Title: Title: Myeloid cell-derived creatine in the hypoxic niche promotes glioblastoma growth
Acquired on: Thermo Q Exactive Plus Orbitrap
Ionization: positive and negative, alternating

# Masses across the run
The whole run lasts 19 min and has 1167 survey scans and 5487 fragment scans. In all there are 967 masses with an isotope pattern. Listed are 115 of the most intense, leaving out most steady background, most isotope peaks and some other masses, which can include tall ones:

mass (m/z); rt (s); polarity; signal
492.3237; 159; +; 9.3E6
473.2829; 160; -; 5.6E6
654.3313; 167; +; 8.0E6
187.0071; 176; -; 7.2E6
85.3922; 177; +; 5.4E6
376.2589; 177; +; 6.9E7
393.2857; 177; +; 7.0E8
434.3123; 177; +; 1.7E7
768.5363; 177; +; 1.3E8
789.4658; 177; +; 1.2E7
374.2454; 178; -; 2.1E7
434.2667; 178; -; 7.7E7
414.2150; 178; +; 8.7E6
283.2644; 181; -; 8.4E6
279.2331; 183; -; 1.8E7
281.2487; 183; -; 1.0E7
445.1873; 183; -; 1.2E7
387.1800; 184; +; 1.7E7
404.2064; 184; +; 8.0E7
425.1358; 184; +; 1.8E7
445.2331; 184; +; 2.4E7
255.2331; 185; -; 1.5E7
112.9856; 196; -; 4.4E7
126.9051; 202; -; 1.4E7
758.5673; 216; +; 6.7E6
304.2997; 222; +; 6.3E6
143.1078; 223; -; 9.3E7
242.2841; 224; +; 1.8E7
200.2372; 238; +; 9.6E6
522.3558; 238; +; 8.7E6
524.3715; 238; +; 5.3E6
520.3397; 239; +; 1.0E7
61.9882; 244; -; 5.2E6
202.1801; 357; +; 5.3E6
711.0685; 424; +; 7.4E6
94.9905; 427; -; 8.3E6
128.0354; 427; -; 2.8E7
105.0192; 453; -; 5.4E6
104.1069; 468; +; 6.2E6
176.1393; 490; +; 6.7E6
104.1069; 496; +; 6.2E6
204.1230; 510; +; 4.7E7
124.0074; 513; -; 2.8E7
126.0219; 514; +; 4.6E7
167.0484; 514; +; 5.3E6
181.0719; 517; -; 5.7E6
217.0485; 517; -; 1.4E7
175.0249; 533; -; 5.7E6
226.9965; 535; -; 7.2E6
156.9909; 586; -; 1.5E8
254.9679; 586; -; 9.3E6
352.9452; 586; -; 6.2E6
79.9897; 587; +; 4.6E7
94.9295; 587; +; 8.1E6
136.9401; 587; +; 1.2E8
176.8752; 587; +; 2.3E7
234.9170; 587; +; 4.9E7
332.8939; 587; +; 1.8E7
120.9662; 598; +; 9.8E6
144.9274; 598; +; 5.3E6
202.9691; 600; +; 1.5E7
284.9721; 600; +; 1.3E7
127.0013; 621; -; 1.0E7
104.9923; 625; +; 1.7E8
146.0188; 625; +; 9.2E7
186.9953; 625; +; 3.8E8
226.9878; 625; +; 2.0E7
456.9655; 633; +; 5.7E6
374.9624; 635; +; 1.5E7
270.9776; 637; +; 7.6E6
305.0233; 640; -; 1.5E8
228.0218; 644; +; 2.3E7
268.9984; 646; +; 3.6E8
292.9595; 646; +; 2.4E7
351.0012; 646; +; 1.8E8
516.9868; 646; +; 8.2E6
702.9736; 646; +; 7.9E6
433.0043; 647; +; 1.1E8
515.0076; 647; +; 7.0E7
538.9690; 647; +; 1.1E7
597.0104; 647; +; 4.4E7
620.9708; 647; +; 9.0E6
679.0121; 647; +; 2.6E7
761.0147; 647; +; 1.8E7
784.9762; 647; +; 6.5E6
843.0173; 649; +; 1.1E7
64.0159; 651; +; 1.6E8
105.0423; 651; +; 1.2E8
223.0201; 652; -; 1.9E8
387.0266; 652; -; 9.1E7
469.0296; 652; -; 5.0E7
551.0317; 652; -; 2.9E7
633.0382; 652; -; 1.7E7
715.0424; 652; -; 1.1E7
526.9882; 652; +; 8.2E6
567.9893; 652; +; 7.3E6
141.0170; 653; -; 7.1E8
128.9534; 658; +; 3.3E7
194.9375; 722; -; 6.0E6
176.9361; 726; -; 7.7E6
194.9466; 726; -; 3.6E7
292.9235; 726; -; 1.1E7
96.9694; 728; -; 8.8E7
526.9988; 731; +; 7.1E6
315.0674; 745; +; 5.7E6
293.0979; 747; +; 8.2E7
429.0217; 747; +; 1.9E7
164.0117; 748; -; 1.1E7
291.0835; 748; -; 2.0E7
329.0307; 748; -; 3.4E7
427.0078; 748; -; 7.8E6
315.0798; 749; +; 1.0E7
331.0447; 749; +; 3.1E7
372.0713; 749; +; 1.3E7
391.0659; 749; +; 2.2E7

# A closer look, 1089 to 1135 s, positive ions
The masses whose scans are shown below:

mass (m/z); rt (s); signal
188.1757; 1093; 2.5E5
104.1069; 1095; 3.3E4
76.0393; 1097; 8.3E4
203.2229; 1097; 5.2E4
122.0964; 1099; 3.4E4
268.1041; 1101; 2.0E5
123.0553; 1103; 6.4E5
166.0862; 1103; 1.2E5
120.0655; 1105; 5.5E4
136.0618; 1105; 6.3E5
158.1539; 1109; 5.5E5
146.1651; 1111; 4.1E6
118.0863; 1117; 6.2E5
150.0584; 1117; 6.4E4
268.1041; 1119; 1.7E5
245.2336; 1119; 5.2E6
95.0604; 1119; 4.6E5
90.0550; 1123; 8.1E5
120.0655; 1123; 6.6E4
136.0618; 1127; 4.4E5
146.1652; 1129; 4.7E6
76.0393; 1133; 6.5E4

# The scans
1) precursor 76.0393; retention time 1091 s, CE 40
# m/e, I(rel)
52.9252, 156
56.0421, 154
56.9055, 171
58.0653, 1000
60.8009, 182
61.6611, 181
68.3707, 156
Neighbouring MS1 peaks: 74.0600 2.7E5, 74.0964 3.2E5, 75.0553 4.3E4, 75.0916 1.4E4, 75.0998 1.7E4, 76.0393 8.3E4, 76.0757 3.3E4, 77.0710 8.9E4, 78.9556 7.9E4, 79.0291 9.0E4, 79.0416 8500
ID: Tentative composition C2H6NO2+. Some main peaks are unassigned, so the spectrum may be mixed.

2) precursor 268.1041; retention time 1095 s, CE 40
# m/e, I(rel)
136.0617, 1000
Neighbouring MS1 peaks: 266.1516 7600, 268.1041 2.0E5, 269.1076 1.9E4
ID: Composition C10H14N5O4+; not identified further.
Chance of each structure for C10H13N5O4 [M+H]+:
0.18 2-(hydroxymethyl)-5-(2-imino-1H-purin-9-yl)oxolane-3,4-diol, N=c1nc2c(c[nH]1)ncn2C1OC(CO)C(O)C1O
0.08 Adenosine, Nc1ncnc2c1ncn2C1OC(CO)C(O)C1O
0.04 Nc1nncc2c1ncn2C1OC(CO)C(O)C1O
0.70 other
Peak formulas, by exact mass:
136.0617 C5H6N5+

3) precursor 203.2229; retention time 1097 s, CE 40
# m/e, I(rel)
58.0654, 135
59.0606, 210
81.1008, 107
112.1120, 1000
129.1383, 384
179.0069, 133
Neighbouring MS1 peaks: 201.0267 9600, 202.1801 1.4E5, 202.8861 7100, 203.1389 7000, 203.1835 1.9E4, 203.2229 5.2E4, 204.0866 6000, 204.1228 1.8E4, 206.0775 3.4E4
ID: Composition C10H27N4+; not identified further. Some main peaks are unassigned, so the spectrum may be mixed.

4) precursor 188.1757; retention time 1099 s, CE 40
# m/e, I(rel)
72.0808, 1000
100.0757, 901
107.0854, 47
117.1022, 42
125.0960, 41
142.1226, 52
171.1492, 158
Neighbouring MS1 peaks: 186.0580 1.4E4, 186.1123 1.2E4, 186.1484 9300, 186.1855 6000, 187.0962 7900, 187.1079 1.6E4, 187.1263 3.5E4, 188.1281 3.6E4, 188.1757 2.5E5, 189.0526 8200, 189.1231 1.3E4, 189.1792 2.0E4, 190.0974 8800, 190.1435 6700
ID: Likely N8-Acetylspermidine, CC(=O)NCCCCNCCCN or a close isomer (C9H21N3O, [M+H]+). Class: Carboximidic acids and derivatives.
Peak formulas, by exact mass:
171.1492 C9H19N2O+ (loss of NH3)
142.1226 C8H16NO+ (loss of CH6N2)
117.1022 C5H13N2O+ (loss of C4H9N)
100.0757 C5H10NO+ (loss of C4H12N2)
72.0808 C4H10N+

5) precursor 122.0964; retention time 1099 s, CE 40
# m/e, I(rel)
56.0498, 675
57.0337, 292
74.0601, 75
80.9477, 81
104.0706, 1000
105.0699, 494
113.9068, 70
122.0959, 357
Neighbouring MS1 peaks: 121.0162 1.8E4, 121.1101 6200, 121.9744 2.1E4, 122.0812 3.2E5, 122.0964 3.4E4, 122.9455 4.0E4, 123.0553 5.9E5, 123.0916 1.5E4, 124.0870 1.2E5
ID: Composition C8H12N+; not identified further. The spectrum may be mixed.

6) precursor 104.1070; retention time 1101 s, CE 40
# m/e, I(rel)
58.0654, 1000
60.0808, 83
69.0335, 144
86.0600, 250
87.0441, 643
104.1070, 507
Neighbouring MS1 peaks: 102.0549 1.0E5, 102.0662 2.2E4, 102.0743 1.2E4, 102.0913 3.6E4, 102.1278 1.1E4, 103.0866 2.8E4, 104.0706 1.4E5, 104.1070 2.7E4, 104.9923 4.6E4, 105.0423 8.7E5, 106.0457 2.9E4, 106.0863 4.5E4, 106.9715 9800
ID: Likely Choline, C[N+](C)(C)CCO or a close isomer (C5H14NO, [M]+). The spectrum may be mixed.

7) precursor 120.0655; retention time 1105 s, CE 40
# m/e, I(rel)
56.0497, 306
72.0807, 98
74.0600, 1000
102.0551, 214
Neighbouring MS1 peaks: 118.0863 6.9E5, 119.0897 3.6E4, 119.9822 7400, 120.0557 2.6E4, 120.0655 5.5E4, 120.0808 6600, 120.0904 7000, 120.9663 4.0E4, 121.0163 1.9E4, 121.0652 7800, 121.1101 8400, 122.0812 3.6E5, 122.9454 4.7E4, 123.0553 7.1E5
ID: C4H10NO3+; most likely C4H9NO3 as [M+H]+. No structure assigned. Class: Carboxylic acids and derivatives.
Chance of each structure for C4H9NO3 [M+H]+:
0.16 threonine, CC(O)C(N)C(=O)O
0.84 other
Peak formulas, by exact mass:
102.0551 C4H8NO2+ (loss of H2O)
74.0600 C3H8NO+ (loss of CH2O2)
56.0497 C3H6N+ (loss of CH2O2 + H2O)

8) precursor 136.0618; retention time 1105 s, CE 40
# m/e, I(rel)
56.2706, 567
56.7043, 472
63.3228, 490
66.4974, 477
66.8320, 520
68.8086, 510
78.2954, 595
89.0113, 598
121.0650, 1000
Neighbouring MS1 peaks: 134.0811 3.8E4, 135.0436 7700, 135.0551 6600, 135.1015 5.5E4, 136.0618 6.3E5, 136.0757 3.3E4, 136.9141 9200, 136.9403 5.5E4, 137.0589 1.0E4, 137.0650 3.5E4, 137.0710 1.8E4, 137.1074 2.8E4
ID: Composition C5H6N5+; not identified further. This scan alone may not settle the call. Some main peaks are unassigned, so the spectrum may be mixed.

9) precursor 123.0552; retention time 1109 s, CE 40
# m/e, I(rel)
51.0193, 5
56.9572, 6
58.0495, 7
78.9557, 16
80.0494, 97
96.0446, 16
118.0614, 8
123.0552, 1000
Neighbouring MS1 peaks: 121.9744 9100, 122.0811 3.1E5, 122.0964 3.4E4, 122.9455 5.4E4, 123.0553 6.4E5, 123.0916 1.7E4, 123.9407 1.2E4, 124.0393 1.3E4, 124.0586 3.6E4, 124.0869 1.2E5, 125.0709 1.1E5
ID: [M+H]+ of C6H6N2O; best candidate, uncertain: Nicotinamide, NC(=O)c1cccnc1.
Chance of each structure for C6H6N2O [M+H]+:
0.61 Nicotinamide, NC(=O)c1cccnc1
0.26 Isonicotinamide, NC(=O)c1ccncc1
0.13 other
Peak formulas, by exact mass:
123.0552 precursor
96.0446 C5H6NO+ (loss of HCN)
80.0494 C5H6N+ (loss of HNCO)

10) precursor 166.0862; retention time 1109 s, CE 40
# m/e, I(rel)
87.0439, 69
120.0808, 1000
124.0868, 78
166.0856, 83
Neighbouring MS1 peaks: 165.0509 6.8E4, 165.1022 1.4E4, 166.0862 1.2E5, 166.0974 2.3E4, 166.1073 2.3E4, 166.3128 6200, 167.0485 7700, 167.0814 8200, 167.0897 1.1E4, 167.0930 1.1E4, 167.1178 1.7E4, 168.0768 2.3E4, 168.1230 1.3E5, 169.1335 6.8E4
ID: C9H11NO2, seen as [M+H]+; assigned to Phenylalanine, NC(Cc1ccccc1)C(=O)O. Class: Carboxylic acids and derivatives.
Chance of each structure for C9H11NO2 [M+H]+:
0.93 Phenylalanine, NC(Cc1ccccc1)C(=O)O
0.07 other
Peak formulas, by exact mass:
166.0856 precursor
120.0808 C8H10N+ phenylalanine immonium
87.0439 C4H7O2+ (loss of C5H5N)

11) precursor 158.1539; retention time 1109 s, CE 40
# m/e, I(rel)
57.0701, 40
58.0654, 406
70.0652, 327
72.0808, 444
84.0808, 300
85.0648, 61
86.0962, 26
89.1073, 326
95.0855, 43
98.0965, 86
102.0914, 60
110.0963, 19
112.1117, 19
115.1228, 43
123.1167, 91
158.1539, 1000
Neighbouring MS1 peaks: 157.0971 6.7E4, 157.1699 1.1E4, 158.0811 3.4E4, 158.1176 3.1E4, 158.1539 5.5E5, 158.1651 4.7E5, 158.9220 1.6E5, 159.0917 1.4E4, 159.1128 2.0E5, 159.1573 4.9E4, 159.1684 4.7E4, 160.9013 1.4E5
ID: C9H20NO+; most likely C9H19NO as [M+H]+. No structure assigned.
Chance of each structure for C9H19NO [M+H]+:
0.44 2,2,6,6-Tetramethyl-4-piperidinol, CC1(C)CC(O)CC(C)(C)N1
0.56 other
Peak formulas, by exact mass:
158.1539 precursor
123.1167 C9H15+ (loss of H2O + NH3)
112.1117 C7H14N+ (loss of C2H6O)
110.0963 C7H12N+
102.0914 C5H12NO+ (loss of C4H8)
98.0965 C6H12N+ (loss of C3H8O)
95.0855 C7H11+
86.0962 C5H12N+ (loss of C4H8O)
85.0648 C5H9O+ (loss of C4H11N)
84.0808 C5H10N+ (loss of C4H10O)
72.0808 C4H10N+ (loss of C5H10O)
70.0652 C4H8N+ (loss of C5H12O)
58.0654 C3H8N+
57.0701 C4H9+

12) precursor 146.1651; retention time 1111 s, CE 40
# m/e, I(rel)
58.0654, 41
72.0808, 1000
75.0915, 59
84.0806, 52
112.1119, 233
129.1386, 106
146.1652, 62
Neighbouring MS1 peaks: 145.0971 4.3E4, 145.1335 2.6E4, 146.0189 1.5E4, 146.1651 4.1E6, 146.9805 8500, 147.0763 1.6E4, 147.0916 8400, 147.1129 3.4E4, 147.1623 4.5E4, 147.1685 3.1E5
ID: [M+H]+ of spermidine (C7H19N3); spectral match. NCCCCNCCCN. Belongs to Organonitrogen compounds.
Peak formulas, by exact mass:
146.1652 precursor
129.1386 C7H17N2+ (loss of NH3)
75.0915 C3H11N2+ (loss of C4H9N)
72.0808 C4H10N+ (loss of C3H10N2)
58.0654 C3H8N+ (loss of C4H12N2)

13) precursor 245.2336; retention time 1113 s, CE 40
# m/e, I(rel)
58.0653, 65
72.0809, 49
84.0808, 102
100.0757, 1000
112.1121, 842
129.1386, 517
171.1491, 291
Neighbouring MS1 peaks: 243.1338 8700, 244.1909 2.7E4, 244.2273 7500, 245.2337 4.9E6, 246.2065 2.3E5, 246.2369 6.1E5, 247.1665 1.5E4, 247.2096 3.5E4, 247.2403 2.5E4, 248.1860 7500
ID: N1-acetylspermine, C12H28N4O, [M+H]+, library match (level 2). SMILES CC(=O)NCCCNCCCCNCCCN. Belongs to Carboxylic acids and derivatives.
Peak formulas, by exact mass:
171.1491 C9H19N2O+ (loss of C3H10N2)
129.1386 C7H17N2+
112.1121 C7H14N+
100.0757 C5H10NO+
84.0808 C5H10N+
58.0653 C3H8N+

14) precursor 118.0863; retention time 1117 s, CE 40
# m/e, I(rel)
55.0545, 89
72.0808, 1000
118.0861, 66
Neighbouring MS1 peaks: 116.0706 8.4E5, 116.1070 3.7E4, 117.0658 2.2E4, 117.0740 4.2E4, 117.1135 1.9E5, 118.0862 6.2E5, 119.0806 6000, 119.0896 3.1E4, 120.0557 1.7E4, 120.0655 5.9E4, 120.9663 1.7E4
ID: Composition C5H12NO2+; not identified further. Class: Carboxylic acids and derivatives.
Peak formulas, by exact mass:
118.0861 precursor
72.0808 C4H10N+ (loss of CH2O2)
55.0545 C4H7+ (loss of CH5NO2)

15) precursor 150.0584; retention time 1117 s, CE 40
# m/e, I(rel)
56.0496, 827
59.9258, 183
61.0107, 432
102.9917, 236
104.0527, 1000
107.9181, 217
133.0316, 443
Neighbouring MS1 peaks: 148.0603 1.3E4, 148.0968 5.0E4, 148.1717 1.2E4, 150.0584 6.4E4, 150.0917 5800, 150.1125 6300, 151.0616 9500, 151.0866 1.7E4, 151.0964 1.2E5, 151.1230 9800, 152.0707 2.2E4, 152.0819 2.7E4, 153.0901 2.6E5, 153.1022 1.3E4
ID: Likely Methionine, CSCCC(N)C(=O)O (C5H11NO2S, [M+H]+). Class: Carboxylic acids and derivatives.
Chance of each structure for C5H11NO2S [M+H]+:
0.89 Methionine, CSCCC(N)C(=O)O
0.11 other
Peak formulas, by exact mass:
133.0316 C5H9O2S+ (loss of NH3)
104.0527 C4H10NS+ (loss of CH2O2)
61.0107 C2H5S+ (loss of C3H7NO2)
56.0496 C3H6N+ (loss of C2H6O2S)

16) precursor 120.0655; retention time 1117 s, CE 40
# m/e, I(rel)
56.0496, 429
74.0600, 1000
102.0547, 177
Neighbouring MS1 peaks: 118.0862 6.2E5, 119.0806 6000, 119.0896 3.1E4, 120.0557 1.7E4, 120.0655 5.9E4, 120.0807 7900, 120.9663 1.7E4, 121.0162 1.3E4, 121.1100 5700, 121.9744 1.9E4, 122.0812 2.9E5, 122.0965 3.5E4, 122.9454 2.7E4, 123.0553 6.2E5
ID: C4H10NO3+; most likely C4H9NO3 as [M+H]+. No structure assigned. Class: Carboxylic acids and derivatives.
Chance of each structure for C4H9NO3 [M+H]+:
0.16 threonine, CC(O)C(N)C(=O)O
0.84 other
Peak formulas, by exact mass:
102.0547 C4H8NO2+ (loss of H2O)
74.0600 C3H8NO+ (loss of CH2O2)
56.0496 C3H6N+ (loss of CH2O2 + H2O)

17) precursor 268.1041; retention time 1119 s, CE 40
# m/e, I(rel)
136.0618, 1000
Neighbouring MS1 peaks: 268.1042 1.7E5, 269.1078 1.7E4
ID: Tentative composition C10H14N5O4+.
Chance of each structure for C10H13N5O4 [M+H]+:
0.20 2-(hydroxymethyl)-5-(2-imino-1H-purin-9-yl)oxolane-3,4-diol, N=c1nc2c(c[nH]1)ncn2C1OC(CO)C(O)C1O
0.07 Adenosine, Nc1ncnc2c1ncn2C1OC(CO)C(O)C1O
0.05 Nc1nncc2c1ncn2C1OC(CO)C(O)C1O
0.04 2-(6-aminopurin-9-yl)oxane-3,4,5-triol, Nc1ncnc2c1ncn2C1OCC(O)C(O)C1O
0.64 other
Peak formulas, by exact mass:
136.0618 C5H6N5+

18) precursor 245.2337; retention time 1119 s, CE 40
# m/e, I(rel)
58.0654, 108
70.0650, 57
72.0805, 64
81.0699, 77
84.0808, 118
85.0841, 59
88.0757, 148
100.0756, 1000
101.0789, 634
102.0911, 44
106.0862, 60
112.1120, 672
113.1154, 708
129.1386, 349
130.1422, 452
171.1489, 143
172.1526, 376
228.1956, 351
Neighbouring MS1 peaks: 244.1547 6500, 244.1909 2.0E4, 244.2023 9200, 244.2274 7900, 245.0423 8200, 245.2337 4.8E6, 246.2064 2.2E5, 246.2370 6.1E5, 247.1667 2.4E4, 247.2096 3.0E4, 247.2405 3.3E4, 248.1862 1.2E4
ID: C12H28N4O, seen as [M+H]+; assigned to N1-acetylspermine, CC(=O)NCCCNCCCCNCCCN. Class: Carboxylic acids and derivatives.
Chance of each structure for C12H28N4O [M+H]+:
0.92 N1-acetylspermine, CC(=O)NCCCNCCCCNCCCN
0.05 CC(=O)NCCCCNCCCNCCCN
0.03 other
Peak formulas, by exact mass:
171.1489 C9H19N2O+ (loss of C3H10N2)
129.1386 C7H17N2+
112.1120 C7H14N+
102.0911 C5H12NO+
100.0756 C5H10NO+
88.0757 C4H10NO+
84.0808 C5H10N+
81.0699 C6H9+
72.0805 C4H10N+
70.0650 C4H8N+
58.0654 C3H8N+

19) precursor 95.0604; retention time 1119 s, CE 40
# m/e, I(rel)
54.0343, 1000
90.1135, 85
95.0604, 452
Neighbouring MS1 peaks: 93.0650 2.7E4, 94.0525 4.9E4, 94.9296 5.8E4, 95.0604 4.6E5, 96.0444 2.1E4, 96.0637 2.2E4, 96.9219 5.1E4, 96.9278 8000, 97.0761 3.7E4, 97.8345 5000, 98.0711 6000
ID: Composition C5H7N2+; not identified further. This ion alone may not settle the call.
Peak formulas, by exact mass:
95.0604 precursor
54.0343 C3H4N+ (loss of C2H3N)

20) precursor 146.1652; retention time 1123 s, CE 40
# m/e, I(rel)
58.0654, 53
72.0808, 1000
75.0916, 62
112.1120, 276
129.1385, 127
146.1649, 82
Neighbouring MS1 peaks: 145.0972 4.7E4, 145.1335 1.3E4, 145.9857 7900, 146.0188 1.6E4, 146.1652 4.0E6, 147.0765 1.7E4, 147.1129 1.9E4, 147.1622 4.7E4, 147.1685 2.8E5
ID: spermidine, C7H19N3, [M+H]+, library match (level 2). SMILES NCCCCNCCCN. Belongs to Organic nitrogen compounds > Organonitrogen compounds.
Peak formulas, by exact mass:
146.1649 precursor
129.1385 C7H17N2+ (loss of NH3)
75.0916 C3H11N2+ (loss of C4H9N)
72.0808 C4H10N+ (loss of C3H10N2)
58.0654 C3H8N+ (loss of C4H12N2)

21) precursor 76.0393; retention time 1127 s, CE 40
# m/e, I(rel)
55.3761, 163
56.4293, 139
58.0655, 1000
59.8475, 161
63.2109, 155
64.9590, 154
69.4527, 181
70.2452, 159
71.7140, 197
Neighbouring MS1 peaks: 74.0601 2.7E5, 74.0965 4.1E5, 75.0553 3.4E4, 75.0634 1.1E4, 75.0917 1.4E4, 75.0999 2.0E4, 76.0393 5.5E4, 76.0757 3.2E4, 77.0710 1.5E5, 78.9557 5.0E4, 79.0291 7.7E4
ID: Tentative composition C2H6NO2+. This scan alone may not settle the call. Some main peaks are unassigned, so the spectrum may be mixed.

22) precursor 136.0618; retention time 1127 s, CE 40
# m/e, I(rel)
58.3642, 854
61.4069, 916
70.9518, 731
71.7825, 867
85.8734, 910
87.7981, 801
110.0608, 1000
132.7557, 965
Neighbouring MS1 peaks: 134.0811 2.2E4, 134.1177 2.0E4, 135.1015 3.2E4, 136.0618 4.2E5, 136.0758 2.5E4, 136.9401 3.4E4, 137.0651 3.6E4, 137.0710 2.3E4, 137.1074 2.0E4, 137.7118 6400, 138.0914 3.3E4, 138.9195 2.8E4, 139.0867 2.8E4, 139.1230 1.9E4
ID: Tentative composition C5H6N5+. Some main peaks are unassigned, so the spectrum may be mixed.

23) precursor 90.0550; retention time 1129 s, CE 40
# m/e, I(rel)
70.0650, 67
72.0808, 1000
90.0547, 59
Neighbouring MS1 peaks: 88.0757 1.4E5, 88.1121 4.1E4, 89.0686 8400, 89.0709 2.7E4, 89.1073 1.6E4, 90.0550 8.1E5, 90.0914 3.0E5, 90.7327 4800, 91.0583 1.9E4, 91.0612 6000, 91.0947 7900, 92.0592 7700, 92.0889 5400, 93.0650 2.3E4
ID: Tentative composition C3H8NO2+. Some main peaks are unassigned, so the spectrum may be mixed.

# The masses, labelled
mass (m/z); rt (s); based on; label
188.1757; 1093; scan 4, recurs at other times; likely N8-Acetylspermidine or an isomer, C9H21N3O [M+H]+ (perhaps background, or a peak's tail)
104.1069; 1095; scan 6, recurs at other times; likely Choline or an isomer, C5H14NO [M]+ (the spectrum may be mixed) (perhaps background, or a peak's tail)
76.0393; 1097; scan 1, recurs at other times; tentatively C2H6NO2+ (the spectrum may be mixed) (perhaps background, or a peak's tail)
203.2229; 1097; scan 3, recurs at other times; probably C10H27N4+ (the spectrum may be mixed) (perhaps background, or a peak's tail)
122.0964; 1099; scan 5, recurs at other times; probably C8H12N+ (the spectrum may be mixed) (perhaps background, or a peak's tail)
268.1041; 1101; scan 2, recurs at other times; C10H14N5O4+ (perhaps background, or a peak's tail)
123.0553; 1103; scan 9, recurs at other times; tentatively Nicotinamide, C6H6N2O [M+H]+ (perhaps background, or a peak's tail)
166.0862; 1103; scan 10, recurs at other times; Phenylalanine, C9H11NO2 [M+H]+ (perhaps background, or a peak's tail)
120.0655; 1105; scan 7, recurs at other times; probably C4H9NO3 [M+H]+ (perhaps background, or a peak's tail)
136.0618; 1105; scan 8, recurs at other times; probably C5H6N5+ (the spectrum may be mixed) (perhaps background, or a peak's tail)
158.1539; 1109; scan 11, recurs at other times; probably C9H19NO [M+H]+ (perhaps background, or a peak's tail)
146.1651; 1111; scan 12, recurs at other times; putatively spermidine, C7H19N3 [M+H]+ (perhaps background, or a peak's tail)
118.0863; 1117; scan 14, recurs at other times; C5H12NO2+ (perhaps background, or a peak's tail)
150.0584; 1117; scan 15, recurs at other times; likely Methionine, C5H11NO2S [M+H]+ (perhaps background, or a peak's tail)
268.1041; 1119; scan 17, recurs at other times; tentatively C10H14N5O4+ (perhaps background, or a peak's tail)
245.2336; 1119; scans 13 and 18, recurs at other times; putatively N1-acetylspermine, C12H28N4O [M+H]+ (perhaps background, or a peak's tail)
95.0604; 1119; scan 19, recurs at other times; probably C5H7N2+ (perhaps background, or a peak's tail)
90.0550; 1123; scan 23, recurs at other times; tentatively C3H8NO2+ (the spectrum may be mixed) (perhaps background, or a peak's tail)
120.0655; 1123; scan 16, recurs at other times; probably C4H9NO3 [M+H]+ (perhaps background, or a peak's tail)
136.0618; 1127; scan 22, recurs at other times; tentatively C5H6N5+ (the spectrum may be mixed) (perhaps background, or a peak's tail)
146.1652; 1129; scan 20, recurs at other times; putatively spermidine, C7H19N3 [M+H]+ (perhaps background, or a peak's tail)
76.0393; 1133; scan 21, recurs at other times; tentatively C2H6NO2+ (the spectrum may be mixed) (perhaps background, or a peak's tail)